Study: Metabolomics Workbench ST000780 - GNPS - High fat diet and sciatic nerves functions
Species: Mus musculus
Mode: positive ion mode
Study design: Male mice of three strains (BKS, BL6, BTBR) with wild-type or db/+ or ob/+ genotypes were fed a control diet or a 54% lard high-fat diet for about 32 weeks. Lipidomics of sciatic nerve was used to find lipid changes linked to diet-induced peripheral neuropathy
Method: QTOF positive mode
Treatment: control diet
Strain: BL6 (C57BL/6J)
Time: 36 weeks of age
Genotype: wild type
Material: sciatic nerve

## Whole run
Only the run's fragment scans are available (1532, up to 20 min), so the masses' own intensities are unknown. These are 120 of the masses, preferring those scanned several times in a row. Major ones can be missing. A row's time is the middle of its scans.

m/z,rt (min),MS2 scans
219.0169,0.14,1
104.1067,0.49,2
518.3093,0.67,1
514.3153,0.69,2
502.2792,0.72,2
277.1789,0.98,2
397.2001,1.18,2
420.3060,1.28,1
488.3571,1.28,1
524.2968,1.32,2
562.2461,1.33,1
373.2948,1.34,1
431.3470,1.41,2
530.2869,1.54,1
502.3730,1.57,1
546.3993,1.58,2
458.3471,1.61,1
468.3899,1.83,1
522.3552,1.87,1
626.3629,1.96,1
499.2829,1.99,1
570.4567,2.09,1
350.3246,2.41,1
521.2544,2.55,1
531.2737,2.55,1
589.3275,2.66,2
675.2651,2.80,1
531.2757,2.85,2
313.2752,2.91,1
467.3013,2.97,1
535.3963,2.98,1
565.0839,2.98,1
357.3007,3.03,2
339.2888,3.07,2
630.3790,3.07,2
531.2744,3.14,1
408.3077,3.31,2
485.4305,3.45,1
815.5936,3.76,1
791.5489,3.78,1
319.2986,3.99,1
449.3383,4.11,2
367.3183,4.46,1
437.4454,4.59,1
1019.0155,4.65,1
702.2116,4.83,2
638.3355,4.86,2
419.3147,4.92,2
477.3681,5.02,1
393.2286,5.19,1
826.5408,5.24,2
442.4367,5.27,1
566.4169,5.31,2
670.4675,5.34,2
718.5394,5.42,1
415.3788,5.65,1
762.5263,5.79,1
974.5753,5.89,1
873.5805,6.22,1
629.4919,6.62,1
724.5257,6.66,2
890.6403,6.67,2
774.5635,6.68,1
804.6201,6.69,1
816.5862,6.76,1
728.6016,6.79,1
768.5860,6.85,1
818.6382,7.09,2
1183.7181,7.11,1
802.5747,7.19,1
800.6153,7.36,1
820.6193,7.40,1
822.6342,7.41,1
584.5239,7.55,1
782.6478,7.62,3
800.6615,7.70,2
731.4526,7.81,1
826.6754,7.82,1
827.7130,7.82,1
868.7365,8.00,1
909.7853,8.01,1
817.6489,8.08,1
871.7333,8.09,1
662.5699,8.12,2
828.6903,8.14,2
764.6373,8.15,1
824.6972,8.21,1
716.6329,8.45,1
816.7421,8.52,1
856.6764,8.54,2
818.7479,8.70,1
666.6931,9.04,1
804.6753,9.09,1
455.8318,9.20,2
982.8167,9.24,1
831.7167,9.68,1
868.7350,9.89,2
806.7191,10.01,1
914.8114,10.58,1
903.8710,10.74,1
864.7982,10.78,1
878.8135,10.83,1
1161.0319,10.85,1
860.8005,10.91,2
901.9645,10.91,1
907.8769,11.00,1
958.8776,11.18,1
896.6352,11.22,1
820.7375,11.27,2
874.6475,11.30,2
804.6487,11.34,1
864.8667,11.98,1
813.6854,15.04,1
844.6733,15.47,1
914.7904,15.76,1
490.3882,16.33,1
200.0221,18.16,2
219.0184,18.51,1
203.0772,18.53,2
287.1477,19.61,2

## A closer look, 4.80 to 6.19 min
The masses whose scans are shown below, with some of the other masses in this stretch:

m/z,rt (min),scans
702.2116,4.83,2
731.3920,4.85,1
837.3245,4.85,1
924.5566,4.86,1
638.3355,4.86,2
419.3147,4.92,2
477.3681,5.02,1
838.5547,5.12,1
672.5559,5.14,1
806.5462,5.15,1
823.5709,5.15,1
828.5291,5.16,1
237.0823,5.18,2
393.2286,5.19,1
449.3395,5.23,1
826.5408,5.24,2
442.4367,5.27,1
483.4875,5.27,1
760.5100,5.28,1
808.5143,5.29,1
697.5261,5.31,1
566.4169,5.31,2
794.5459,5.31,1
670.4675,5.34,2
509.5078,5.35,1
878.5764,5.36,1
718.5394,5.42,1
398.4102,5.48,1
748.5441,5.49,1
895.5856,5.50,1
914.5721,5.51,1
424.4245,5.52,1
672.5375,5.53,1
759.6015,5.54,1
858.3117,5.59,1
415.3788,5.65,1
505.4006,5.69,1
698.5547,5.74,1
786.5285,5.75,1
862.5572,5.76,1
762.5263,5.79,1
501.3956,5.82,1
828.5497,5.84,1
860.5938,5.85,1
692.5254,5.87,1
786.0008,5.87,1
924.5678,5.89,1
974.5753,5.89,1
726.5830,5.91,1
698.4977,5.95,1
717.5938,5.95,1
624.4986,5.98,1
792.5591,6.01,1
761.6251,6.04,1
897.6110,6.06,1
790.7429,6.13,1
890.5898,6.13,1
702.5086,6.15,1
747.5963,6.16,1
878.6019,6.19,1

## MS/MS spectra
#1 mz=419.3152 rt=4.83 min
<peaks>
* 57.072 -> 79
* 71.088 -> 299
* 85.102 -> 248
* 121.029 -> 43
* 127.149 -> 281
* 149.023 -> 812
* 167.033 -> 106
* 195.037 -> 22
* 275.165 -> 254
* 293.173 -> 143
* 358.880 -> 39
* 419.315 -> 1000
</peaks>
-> [M+H]+ of C26H42O4; probably Diisononyl phthalate, CC(C)CCCCCCOC(=O)c1ccccc1C(=O)OCCCCCCC(C)C or a near isomer. Class: Benzene and substituted derivatives.
Assigned peaks: 419.315 C26H43O4+ precursor; 293.173 C17H25O4+ (loss of C9H18); 275.165 C17H23O3+ (loss of C9H20O); 167.033 C8H7O4+; 149.023 C8H5O3+; 127.149 C9H19+; 121.029 C7H5O2+; 85.102 C6H13+

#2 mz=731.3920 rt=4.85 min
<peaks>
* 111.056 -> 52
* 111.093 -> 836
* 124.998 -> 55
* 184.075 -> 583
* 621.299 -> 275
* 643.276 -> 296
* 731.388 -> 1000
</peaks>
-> Fragments with one fitting formula: 111.093 C6H11N2+, 111.056 C5H7N2O+.

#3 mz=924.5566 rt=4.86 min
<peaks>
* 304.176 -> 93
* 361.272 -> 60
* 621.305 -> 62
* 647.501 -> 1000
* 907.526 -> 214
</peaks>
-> Composition C49H83NO13P+; not identified further. Class: Glycerophospholipids.
Assigned peaks: 621.305 C29H50O12P+; 361.272 C23H37O3+; 304.176 C14H26NO6+

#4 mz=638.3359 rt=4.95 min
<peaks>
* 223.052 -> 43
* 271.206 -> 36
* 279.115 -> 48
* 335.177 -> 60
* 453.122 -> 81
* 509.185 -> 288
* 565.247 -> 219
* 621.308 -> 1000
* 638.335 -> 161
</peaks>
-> Best ion formula, uncertain: C33H54NO7P2+.
Ranked candidates for C33H50O7P2 [M+NH4]+: CC(C)(C)c1ccc(OP2OCC3(CO2)COP(=O)(Oc2ccc(C(C)(C)C)cc2C(C)(C)C)OC3)c(C(C)(C)C)c1 39%; not listed 61%
Assigned peaks: 638.335 C33H54NO7P2+ precursor; 621.308 C33H51O7P2+ (loss of NH3); 565.247 C29H43O7P2+ (loss of C4H11N); 509.185 C25H35O7P2+ (loss of C8H19N); 453.122 C21H27O7P2+ (loss of C12H27N); 223.052 C11H12O3P+

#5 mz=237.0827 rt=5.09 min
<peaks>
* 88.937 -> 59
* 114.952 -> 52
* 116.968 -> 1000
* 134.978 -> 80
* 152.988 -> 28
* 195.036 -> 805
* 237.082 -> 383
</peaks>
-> Reads as inorganic or metal-containing ion.

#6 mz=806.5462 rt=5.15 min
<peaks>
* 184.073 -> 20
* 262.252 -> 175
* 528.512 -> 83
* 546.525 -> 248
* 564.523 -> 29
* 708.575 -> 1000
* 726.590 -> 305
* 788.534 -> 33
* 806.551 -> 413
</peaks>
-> Composition C42H80NO11S+; not identified further.
Assigned peaks: 806.551 C42H80NO11S+ precursor; 726.590 C42H80NO8+ (loss of SO3); 708.575 C42H78NO7+ (loss of H2O4S); 546.525 C36H68NO2+; 528.512 C36H66NO+; 262.252 C18H32N+

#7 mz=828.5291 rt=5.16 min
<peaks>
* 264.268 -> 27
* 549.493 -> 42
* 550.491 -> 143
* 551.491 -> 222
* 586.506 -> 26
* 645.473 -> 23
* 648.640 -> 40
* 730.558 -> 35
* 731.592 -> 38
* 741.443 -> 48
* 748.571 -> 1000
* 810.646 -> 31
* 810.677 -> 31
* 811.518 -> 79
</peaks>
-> Likely the lipid SHexCer 36:2;O2 (C42H79NO11S, [M+Na]+). Another ion of the same compound would help confirm this.
Assigned peaks: 748.571 C42H79NNaO8+ (loss of SO3)

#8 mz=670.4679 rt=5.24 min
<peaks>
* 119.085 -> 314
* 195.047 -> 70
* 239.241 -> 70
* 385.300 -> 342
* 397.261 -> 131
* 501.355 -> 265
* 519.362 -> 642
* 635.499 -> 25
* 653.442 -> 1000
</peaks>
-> Best ion formula, uncertain: C40H64NO7+.
Assigned peaks: 653.442 C40H61O7+ (loss of NH3); 501.355 C31H49O5+ (loss of C9H15NO2); 385.300 C25H39NO2+•; 119.085 C9H11+

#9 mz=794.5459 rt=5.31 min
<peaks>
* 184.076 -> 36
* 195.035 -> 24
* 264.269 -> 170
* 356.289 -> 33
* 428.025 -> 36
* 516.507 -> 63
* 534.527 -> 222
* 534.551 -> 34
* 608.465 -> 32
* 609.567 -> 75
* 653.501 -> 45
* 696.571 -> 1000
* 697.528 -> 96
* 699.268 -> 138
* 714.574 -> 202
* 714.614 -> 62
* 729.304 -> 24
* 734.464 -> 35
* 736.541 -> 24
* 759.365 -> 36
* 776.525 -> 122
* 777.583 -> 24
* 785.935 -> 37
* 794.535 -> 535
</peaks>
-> Best ion formula, uncertain: C41H80NO11S+.

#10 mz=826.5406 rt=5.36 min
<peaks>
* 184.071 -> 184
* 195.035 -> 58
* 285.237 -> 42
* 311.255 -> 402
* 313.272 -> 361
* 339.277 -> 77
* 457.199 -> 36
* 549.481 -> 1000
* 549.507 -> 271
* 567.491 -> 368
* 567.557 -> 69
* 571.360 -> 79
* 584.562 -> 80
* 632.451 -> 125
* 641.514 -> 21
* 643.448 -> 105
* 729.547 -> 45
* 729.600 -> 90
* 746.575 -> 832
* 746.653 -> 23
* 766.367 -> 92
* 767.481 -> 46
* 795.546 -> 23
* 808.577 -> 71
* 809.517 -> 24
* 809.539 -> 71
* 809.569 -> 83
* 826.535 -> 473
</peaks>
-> Best ion formula, uncertain: C41H81NO13P+. Class: Glycerophospholipids.
Assigned peaks: 826.535 C41H81NO13P+ precursor; 746.575 C41H80NO10+ (loss of HPO3); 729.547 C41H77O10+ (loss of H4NO3P); 632.451 C30H67NO10P+ (loss of C11H14O3); 584.562 C36H74NO4+; 571.360 C27H56O10P+; 567.491 C35H68O3P+; 549.507 C39H65O+; 313.272 C19H37O3+

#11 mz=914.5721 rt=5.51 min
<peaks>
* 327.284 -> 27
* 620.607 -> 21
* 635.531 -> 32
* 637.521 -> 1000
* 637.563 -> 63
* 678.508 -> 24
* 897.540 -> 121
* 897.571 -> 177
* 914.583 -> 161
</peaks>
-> Fragments are those of a phosphatidylinositol. Mass fits PI 39:6, C48H81O13P, as [M+NH4]+.
Assigned peaks: 914.583 C48H85NO13P+ precursor; 897.571 C48H84NO12P+•

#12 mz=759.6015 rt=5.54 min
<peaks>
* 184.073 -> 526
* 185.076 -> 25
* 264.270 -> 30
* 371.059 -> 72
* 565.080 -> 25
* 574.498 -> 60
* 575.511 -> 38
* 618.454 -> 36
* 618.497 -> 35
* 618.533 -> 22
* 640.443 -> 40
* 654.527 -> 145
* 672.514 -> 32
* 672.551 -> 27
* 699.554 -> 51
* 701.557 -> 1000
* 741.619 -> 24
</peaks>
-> Ranked ion formulas (unconfirmed): C42H84N2O7P+ 0.08.

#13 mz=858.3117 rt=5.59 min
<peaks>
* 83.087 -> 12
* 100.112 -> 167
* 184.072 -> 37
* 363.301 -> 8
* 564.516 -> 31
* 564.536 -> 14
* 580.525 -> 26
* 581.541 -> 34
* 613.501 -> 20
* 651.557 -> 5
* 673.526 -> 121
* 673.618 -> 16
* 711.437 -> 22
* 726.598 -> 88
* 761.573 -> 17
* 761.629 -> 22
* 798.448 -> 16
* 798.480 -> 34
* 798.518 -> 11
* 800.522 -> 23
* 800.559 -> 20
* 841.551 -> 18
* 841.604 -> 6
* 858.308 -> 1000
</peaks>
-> Fragments with one fitting formula: 100.112 C6H14N+, 83.087 C6H11+.

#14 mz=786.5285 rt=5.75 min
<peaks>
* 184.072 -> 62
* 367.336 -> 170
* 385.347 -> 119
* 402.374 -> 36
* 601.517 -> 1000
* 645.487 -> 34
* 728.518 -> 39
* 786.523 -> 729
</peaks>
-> Lipid: PS 36:3 (C42H76NO10P, [M+H]+). Only the total of carbons and double bonds is known.
Assigned peaks: 786.523 C42H77NO10P+ precursor; 601.517 C39H69O4+ (loss of C3H8NO6P); 385.347 C27H45O+; 367.336 C27H43+

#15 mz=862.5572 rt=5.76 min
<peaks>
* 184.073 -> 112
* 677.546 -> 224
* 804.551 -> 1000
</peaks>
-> Lipid PS 42:7 (C48H80NO10P, [M+H]+); chains and positions are not fixed.
Assigned peaks: 804.551 C46H79NO8P+ (loss of C2H2O2); 184.073 C5H15NO4P+

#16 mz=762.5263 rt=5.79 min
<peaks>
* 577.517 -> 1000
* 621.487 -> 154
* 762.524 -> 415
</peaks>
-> PS 34:1, C40H76NO10P, [M+H]+; phosphatidylserine by its class-specific fragments.
Assigned peaks: 762.524 C40H77NO10P+ precursor; 621.487 C34H70O7P+ (loss of C6H7NO3); 577.517 C37H69O4+ (loss of C3H8NO6P)

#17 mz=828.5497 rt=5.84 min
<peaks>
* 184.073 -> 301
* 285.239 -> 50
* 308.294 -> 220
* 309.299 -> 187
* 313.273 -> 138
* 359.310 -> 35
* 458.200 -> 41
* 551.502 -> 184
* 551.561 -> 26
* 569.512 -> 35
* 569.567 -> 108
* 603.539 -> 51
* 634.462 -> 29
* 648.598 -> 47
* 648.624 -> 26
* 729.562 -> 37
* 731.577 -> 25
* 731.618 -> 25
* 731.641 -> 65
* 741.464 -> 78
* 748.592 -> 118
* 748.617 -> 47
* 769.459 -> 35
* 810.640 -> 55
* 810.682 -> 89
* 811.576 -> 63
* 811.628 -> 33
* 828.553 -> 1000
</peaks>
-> [M+H]+ of PC 40:9, C48H78NO8P (rule-based lipid annotation). Only the total of carbons and double bonds is known.
Assigned peaks: 828.553 C48H79NO8P+ precursor; 748.592 C48H78NO5+ (loss of HPO3); 634.462 C37H65NO5P+ (loss of C11H14O3); 569.567 C40H73O+; 551.502 C35H67O4+; 313.273 C19H37O3+; 308.294 C20H38NO+; 184.073 C5H15NO4P+

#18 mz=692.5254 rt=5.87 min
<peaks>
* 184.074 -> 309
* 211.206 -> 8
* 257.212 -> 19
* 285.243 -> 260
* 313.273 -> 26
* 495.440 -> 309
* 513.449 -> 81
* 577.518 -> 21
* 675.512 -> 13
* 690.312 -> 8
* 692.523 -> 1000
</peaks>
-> Level 3: MGDG 14:0_14:0 | C37H70O10 | [M+NH4]+.
Assigned peaks: 513.449 C31H61O5+ (loss of C6H13NO5); 495.440 C31H59O4+ (loss of C6H15NO6); 313.273 C19H37O3+; 285.243 C17H33O3+; 257.212 C15H29O3+

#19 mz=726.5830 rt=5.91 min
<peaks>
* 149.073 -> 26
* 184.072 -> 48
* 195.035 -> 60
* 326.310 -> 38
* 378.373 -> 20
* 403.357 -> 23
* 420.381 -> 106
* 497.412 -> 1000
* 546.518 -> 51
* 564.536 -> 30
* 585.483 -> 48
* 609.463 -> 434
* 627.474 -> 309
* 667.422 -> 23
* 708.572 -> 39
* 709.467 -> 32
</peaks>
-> Ranked ion formulas (unconfirmed): C42H81NO6P+ 0.53. If right, neutral C42H80NO6P, [M+H]+. Under C42H81NO6P+: fragment formulas: 627.474 C36H68O6P+, 609.463 C36H66O5P+, 497.412 C30H58O3P+, 420.381 C27H50NO2+, 184.072 C5H15NO4P+.

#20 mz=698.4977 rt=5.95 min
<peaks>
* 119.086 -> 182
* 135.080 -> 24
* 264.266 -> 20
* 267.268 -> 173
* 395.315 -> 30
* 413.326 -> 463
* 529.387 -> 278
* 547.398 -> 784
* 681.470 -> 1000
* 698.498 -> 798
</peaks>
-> Best ion formula, uncertain: C42H68NO7+.
Ranked candidates for C42H64O7 [M+NH4]+: CCCCCCCCCCCCCCCCCC(=O)OCC(O)C1OC(c2ccc(C)c(C)c2)OC2COC(c3ccc(C)c(C)c3)OC21 23%; not listed 77%
Assigned peaks: 698.498 C42H68NO7+ precursor; 681.470 C42H65O7+ (loss of NH3); 547.398 C33H55O6+ (loss of C9H13NO); 529.387 C33H53O5+ (loss of C9H15NO2); 413.326 C24H45O5+; 267.268 C18H35O+; 119.086 C9H11+

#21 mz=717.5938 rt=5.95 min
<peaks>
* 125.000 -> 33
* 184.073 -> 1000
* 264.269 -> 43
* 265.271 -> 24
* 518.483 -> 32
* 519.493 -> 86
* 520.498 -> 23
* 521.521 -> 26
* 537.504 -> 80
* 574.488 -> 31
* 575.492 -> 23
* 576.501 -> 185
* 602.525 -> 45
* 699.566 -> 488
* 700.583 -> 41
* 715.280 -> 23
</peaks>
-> Lipid SM 35:1;O2 (C40H81N2O6P, [M+H]+); chains and positions are not fixed.
Assigned peaks: 602.525 C35H73NO4P+ (loss of C5H9NO2); 537.504 C38H65O+; 264.269 C18H34N+; 184.073 C5H15NO4P+

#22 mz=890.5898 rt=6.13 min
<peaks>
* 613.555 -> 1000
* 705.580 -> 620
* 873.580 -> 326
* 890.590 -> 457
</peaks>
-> Level 3: PS 44:7 | C50H84NO10P | [M+H]+.
Assigned peaks: 890.590 C50H85NO10P+ precursor; 613.555 C41H73O3+

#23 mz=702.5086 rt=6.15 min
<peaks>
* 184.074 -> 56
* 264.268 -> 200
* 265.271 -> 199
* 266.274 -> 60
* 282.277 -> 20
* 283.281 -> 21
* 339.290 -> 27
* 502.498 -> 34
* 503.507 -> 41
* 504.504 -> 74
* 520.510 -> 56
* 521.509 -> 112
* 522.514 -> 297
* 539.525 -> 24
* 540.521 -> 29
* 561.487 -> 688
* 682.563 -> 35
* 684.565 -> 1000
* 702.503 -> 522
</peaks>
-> Composition C38H73NO8P+; not identified further. Class: Glycerophospholipids.
Assigned peaks: 702.503 C38H73NO8P+ precursor; 561.487 C36H65O4+ (loss of C2H8NO4P); 520.510 C34H66NO2+ (loss of C4H7O6P); 264.268 C18H34N+; 184.074 C5H15NO4P+

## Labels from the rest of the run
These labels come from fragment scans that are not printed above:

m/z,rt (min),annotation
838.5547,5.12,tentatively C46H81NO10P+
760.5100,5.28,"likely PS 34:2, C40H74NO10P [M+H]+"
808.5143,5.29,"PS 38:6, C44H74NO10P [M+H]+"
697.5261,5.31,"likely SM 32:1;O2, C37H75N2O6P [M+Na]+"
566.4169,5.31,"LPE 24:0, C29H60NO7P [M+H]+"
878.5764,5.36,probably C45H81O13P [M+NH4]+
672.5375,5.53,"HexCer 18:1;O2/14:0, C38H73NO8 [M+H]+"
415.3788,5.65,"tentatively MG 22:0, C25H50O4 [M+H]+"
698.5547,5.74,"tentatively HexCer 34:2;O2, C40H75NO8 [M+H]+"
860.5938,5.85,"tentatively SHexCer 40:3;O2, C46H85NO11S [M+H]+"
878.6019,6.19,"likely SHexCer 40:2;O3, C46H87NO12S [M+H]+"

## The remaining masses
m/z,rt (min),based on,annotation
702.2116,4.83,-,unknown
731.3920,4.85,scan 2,unknown
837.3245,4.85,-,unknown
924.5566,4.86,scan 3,C49H83NO13P+
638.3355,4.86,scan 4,tentatively C33H54NO7P2+
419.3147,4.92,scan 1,"likely Diisononyl phthalate or an isomer, C26H42O4 [M+H]+, usually a lab contaminant"
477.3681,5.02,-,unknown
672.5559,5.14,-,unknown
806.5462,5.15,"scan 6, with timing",probably [M+H]+ of the molecule that gives 828.5291 (likely SHexCer 36:2;O2)
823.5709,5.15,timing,probably [M+NH4]+ of the molecule that gives 828.5291 (likely SHexCer 36:2;O2)
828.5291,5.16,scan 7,"likely SHexCer 36:2;O2, C42H79NO11S [M+Na]+"
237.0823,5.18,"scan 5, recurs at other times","probably an inorganic or metal-containing ion (perhaps background, or a peak's tail)"
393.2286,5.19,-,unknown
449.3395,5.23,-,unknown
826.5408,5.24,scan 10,tentatively C41H81NO13P+
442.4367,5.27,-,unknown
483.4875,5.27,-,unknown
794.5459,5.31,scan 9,tentatively C41H80NO11S+
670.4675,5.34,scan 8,tentatively C40H64NO7+
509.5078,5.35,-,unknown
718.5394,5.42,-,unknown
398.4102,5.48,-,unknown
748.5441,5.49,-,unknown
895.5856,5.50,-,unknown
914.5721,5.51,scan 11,"PI 39:6, C48H81O13P [M+NH4]+"
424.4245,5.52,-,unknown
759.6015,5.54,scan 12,unknown
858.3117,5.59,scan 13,unknown
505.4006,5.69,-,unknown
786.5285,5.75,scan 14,"PS 36:3, C42H76NO10P [M+H]+"
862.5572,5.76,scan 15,"PS 42:7, C48H80NO10P [M+H]+"
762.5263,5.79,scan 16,"PS 34:1, C40H76NO10P [M+H]+"
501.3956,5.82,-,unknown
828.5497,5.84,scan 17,"PC 40:9, C48H78NO8P [M+H]+"
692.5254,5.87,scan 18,"MGDG 14:0_14:0, C37H70O10 [M+NH4]+"
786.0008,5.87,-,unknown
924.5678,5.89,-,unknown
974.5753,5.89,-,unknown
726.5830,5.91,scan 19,unknown
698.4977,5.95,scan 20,tentatively C42H68NO7+
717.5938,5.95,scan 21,"SM 35:1;O2, C40H81N2O6P [M+H]+"
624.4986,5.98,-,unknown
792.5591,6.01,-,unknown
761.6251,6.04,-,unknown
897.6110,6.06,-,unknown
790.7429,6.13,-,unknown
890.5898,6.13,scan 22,"PS 44:7, C50H84NO10P [M+H]+"
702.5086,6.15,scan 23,C38H73NO8P+
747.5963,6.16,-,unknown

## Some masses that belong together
- At 5.16 min, 3 masses probably come from one molecule, likely SHexCer 36:2;O2 (C42H79NO11S): 828.5291 [M+Na]+, 806.5462 [M+H]+ and 823.5709 [M+NH4]+.